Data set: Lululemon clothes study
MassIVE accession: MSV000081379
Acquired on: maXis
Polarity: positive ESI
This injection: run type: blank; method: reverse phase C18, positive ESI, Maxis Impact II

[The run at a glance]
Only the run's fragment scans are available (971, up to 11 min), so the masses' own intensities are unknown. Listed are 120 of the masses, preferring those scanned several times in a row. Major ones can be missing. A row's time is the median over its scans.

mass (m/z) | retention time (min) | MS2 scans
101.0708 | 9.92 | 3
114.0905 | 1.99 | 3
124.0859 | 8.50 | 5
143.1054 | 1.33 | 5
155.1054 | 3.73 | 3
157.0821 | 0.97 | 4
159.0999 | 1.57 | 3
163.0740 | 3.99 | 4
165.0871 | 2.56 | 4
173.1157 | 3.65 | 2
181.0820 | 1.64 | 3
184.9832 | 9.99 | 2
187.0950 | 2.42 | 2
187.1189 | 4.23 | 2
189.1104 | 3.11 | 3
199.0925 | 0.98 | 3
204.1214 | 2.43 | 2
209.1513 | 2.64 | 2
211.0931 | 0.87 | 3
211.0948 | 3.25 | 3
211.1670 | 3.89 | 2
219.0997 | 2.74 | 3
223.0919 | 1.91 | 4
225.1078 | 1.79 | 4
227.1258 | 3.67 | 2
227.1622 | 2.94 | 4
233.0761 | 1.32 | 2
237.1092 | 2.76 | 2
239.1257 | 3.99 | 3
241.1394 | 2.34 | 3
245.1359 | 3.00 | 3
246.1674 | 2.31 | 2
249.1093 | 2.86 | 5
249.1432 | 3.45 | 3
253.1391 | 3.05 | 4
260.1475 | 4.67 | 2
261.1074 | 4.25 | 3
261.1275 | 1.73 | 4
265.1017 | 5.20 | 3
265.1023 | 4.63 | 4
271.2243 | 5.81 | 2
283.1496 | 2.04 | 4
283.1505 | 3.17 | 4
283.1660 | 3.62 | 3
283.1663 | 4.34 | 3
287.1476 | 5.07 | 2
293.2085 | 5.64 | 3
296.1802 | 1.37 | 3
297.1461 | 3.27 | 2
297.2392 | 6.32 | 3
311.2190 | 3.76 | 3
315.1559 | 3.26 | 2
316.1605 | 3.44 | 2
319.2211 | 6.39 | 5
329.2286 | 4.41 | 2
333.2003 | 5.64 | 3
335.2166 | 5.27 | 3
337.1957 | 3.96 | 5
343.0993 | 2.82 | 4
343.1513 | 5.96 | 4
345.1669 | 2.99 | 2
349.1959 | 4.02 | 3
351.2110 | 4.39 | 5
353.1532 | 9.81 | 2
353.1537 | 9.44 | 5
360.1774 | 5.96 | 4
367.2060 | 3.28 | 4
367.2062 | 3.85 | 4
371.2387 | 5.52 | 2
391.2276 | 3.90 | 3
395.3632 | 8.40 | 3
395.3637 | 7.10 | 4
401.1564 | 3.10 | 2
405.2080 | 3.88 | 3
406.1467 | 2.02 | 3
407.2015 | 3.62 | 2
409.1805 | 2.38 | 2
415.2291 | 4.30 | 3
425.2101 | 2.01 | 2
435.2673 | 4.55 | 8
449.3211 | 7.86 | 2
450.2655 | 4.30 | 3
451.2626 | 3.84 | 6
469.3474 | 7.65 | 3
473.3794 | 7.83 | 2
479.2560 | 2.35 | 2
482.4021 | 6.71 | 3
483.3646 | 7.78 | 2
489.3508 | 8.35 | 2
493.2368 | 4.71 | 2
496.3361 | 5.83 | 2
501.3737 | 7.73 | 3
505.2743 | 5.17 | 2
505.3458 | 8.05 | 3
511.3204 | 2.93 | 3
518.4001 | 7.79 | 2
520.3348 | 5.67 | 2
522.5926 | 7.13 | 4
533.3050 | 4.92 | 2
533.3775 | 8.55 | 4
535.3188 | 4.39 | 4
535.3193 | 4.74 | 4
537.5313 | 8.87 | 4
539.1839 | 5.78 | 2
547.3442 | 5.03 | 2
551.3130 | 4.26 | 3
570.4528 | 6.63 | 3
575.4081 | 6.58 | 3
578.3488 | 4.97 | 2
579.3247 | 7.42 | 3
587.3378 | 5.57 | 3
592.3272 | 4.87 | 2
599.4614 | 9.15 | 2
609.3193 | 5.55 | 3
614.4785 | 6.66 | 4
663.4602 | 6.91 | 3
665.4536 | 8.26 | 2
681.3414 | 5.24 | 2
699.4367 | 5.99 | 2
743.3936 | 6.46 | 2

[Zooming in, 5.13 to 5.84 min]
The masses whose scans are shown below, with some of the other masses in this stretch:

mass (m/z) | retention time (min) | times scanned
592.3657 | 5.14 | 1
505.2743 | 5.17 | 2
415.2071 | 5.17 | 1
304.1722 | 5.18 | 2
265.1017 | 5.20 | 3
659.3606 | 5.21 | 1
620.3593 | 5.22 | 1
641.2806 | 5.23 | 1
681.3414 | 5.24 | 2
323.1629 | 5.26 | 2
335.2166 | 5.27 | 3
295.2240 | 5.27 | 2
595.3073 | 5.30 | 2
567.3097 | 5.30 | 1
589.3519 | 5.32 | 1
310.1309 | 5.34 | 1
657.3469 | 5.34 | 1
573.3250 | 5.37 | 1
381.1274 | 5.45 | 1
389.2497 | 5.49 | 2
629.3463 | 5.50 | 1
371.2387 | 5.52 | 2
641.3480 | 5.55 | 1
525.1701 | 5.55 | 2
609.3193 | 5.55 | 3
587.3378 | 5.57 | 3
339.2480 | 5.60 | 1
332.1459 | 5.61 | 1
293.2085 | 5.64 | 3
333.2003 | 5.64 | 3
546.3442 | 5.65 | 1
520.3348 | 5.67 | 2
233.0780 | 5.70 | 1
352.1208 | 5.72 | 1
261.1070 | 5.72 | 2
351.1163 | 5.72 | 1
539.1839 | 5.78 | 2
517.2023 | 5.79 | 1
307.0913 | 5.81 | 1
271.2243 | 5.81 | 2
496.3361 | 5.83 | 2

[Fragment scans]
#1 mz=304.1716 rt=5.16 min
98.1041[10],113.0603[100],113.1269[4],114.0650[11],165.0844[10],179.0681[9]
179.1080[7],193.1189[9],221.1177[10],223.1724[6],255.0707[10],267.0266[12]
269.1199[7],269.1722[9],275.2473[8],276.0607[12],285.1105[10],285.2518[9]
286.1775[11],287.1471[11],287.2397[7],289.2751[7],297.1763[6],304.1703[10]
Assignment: Best ion formula, uncertain: C14H26NO6+. This scan alone may not settle the call.
Candidates for C14H22O6 [M+NH4]+, with the chance of each:
C=C(C)C(=O)OCCOCCOCCOC(=O)C(=C)C, p=0.22
other, p=0.78

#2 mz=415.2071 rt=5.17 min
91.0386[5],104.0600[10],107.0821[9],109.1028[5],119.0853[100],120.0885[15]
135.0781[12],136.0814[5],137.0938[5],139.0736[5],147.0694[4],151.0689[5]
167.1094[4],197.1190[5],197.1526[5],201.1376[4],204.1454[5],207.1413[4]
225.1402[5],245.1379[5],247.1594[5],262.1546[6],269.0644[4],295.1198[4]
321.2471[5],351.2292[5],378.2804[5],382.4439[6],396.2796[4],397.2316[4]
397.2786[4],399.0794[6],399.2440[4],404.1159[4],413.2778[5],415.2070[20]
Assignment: Composition C22H32NaO6+; not identified further. This scan alone may not settle the call.

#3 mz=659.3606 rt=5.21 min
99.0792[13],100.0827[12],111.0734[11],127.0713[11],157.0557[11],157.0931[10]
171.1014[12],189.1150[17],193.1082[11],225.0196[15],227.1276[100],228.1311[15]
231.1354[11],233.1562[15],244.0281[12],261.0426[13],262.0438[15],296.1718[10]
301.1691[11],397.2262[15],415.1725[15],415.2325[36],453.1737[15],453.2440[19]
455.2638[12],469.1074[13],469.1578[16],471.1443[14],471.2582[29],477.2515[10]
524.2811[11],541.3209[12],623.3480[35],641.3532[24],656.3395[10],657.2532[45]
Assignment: Best ion formula, uncertain: C33H55O13+. This scan alone may not settle the call.

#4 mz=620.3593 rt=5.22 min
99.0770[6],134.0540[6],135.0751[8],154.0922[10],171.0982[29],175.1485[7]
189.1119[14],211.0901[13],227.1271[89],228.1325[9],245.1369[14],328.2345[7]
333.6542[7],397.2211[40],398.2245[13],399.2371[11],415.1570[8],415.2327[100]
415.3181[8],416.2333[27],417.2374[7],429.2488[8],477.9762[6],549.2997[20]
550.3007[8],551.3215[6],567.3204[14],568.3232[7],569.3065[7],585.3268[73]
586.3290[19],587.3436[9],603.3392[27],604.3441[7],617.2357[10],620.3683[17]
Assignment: Best ion formula, uncertain: C30H54NO12+.

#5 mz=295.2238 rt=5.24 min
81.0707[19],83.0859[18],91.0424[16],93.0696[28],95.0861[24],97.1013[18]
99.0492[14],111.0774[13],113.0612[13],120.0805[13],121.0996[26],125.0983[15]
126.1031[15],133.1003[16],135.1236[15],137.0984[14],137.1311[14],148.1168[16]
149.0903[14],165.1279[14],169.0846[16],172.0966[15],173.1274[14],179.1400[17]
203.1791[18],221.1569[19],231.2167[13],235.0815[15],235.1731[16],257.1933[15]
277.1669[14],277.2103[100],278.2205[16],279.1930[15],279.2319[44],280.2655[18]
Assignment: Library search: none. No confident formula. Small ions: 149.0903 C5H13N2O3+, 97.1013 C7H13+, 95.0861 C7H11+, 83.0859 C6H11+, 81.0707 C6H9+.

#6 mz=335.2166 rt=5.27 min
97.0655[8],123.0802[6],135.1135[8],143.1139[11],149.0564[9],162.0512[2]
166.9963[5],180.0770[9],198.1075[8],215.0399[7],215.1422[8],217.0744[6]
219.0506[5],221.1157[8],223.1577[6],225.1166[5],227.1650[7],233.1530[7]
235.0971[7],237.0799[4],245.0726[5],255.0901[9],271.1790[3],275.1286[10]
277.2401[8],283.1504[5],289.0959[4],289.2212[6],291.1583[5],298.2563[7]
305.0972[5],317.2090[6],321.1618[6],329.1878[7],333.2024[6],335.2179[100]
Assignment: Best ion formula, uncertain: C18H32NaO4+. Another ion of the same compound would help confirm this.

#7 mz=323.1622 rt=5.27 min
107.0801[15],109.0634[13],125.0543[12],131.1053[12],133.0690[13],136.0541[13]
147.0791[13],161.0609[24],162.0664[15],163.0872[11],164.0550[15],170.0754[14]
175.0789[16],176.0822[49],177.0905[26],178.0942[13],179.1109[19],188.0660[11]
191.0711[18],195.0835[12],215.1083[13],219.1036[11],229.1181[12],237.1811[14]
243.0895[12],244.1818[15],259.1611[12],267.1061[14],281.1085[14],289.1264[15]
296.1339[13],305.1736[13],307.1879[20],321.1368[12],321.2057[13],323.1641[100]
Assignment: Best ion formula, uncertain: C16H23N2O5+. The call may need more than this one scan.

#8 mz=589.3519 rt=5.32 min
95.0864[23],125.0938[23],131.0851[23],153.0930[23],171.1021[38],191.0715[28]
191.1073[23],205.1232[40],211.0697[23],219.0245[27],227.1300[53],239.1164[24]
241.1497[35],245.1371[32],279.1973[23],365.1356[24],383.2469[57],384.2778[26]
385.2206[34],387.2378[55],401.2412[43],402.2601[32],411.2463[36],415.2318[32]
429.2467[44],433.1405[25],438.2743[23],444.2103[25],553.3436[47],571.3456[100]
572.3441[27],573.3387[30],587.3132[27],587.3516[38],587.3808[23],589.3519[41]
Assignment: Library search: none. No confident formula. Losses from the precursor: H2O to 571.3456. Small ions: 95.0864 C7H11+.

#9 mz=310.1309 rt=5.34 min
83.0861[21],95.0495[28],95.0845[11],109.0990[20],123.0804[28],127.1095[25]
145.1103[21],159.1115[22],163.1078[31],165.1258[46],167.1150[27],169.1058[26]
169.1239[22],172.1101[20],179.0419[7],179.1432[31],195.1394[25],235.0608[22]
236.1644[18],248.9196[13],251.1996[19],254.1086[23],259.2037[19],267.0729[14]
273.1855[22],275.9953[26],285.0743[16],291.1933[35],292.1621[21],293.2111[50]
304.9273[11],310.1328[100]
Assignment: Best ion formula, uncertain: C15H20NO6+. The call may need more than this one scan.

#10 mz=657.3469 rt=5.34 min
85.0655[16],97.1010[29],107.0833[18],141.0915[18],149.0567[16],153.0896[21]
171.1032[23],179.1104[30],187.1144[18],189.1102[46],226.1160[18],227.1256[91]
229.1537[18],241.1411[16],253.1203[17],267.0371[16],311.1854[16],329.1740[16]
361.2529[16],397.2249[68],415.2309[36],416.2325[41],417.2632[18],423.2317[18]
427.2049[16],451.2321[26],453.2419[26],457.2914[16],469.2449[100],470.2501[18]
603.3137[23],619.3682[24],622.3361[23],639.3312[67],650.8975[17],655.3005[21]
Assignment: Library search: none. No confident formula. Losses from the precursor: 3 H2O to 603.3137. Small ions: 97.1010 C7H13+.

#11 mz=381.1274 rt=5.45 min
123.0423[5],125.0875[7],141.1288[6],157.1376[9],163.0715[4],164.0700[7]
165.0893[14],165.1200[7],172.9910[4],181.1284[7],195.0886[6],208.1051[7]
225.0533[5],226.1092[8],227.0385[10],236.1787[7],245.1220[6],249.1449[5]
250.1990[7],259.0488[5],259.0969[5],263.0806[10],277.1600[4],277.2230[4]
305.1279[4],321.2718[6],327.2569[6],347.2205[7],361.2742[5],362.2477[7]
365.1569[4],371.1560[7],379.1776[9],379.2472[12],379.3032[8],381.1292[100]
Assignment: Best ion formula, uncertain: C20H22NaO6+. Another ion of the same compound would help confirm this.

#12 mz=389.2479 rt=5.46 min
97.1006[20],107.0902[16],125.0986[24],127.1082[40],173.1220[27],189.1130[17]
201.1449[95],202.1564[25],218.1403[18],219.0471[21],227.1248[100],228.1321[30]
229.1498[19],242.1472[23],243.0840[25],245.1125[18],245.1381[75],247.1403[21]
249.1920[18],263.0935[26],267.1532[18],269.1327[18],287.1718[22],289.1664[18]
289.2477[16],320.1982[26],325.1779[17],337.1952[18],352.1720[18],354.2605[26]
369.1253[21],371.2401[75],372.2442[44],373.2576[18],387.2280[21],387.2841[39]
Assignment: Best ion formula, uncertain: C20H37O7+. This scan alone may not settle the call. Some main peaks are unassigned, so the spectrum may be mixed.

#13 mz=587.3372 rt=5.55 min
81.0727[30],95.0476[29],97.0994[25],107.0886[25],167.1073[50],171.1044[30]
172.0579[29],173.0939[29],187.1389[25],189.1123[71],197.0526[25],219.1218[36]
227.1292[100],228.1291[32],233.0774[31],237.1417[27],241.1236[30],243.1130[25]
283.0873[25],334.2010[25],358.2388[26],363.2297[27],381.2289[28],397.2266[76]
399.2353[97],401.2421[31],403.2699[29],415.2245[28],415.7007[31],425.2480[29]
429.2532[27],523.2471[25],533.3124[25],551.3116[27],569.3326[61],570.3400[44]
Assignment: Ion C30H51O11+, likely [M+H]+ of C30H50O11; structure open. This scan alone may not settle the call.

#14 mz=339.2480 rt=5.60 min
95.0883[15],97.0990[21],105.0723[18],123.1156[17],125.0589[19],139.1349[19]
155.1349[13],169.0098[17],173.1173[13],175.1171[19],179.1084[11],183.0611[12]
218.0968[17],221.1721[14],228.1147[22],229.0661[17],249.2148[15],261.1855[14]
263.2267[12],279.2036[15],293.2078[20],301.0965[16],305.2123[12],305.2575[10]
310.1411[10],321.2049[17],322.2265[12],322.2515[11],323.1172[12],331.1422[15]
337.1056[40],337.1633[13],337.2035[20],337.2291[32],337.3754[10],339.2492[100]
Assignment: Best ion formula, uncertain: C18H36NaO4+. Another ion of the same compound would help confirm this. Some main peaks are unassigned, so the spectrum may be mixed.

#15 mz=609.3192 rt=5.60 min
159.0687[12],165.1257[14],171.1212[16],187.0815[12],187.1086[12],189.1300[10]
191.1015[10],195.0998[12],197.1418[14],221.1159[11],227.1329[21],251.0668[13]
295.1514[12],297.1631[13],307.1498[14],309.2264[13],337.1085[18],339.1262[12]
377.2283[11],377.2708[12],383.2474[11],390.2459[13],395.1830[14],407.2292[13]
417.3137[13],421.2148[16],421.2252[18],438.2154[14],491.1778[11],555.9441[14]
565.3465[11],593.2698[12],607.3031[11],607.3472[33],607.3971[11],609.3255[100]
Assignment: Comes out with scan 13, and the two masses fit one molecule, C30H50O11, as [M+H]+ there and [M+Na]+ here. So this ion is probably C30H50NaO11+.

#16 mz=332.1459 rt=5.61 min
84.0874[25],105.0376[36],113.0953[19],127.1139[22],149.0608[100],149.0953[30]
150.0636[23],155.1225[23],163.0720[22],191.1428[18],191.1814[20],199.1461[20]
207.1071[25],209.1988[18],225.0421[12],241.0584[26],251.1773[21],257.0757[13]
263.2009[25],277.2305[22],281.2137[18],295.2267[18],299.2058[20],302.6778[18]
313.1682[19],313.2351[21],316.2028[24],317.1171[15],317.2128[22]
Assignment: Best ion formula, uncertain: C18H22NO5+. This scan alone may not settle the call. Some main peaks are unassigned, so the spectrum may be mixed.

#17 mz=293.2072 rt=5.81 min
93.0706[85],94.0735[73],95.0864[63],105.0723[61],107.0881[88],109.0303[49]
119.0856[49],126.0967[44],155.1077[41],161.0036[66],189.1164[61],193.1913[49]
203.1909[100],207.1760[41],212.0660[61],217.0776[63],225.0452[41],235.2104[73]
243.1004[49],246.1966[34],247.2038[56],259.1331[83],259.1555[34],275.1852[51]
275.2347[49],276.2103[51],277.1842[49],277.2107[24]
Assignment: Best ion formula, uncertain: C18H29O3+. This scan alone may not settle the call. Some main peaks are unassigned, so the spectrum may be mixed.

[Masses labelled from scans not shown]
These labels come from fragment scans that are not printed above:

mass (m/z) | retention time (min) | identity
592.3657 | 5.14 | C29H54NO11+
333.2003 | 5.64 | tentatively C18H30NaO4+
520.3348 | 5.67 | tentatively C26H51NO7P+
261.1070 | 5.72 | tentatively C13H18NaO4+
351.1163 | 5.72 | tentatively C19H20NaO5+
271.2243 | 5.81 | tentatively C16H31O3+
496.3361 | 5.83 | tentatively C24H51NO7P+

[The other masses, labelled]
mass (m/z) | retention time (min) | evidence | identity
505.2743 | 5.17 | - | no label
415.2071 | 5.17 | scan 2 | probably C22H32NaO6+
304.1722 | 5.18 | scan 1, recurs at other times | tentatively C14H26NO6+ (perhaps background, or a peak's tail)
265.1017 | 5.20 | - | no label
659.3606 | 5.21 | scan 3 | tentatively C33H55O13+
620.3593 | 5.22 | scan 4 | tentatively C30H54NO12+
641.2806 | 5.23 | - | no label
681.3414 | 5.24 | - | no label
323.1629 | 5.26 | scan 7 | tentatively C16H23N2O5+
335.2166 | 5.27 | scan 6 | tentatively C18H32NaO4+
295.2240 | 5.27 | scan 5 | no label
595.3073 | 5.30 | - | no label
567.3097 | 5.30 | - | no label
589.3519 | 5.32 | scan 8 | no label
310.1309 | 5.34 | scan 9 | tentatively C15H20NO6+
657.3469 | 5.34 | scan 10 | no label
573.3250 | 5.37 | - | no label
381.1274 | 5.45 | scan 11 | tentatively C20H22NaO6+
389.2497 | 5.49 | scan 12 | tentatively C20H37O7+ (the spectrum may be mixed)
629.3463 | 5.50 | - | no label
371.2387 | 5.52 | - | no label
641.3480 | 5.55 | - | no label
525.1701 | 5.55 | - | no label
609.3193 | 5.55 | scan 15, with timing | probably [M+Na]+ of the molecule that gives 587.3378 (C30H50O11)
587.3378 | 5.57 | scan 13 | probably C30H50O11 [M+H]+
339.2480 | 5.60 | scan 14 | tentatively C18H36NaO4+ (the spectrum may be mixed)
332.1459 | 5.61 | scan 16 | tentatively C18H22NO5+ (the spectrum may be mixed)
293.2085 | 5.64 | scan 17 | tentatively C18H29O3+ (the spectrum may be mixed)
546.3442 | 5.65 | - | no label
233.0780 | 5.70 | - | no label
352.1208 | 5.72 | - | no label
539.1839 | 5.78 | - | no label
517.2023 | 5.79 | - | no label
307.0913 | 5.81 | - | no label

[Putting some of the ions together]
- At 5.57 min, 2 masses probably come from one molecule, C30H50O11: 587.3378 [M+H]+ and 609.3193 [M+Na]+.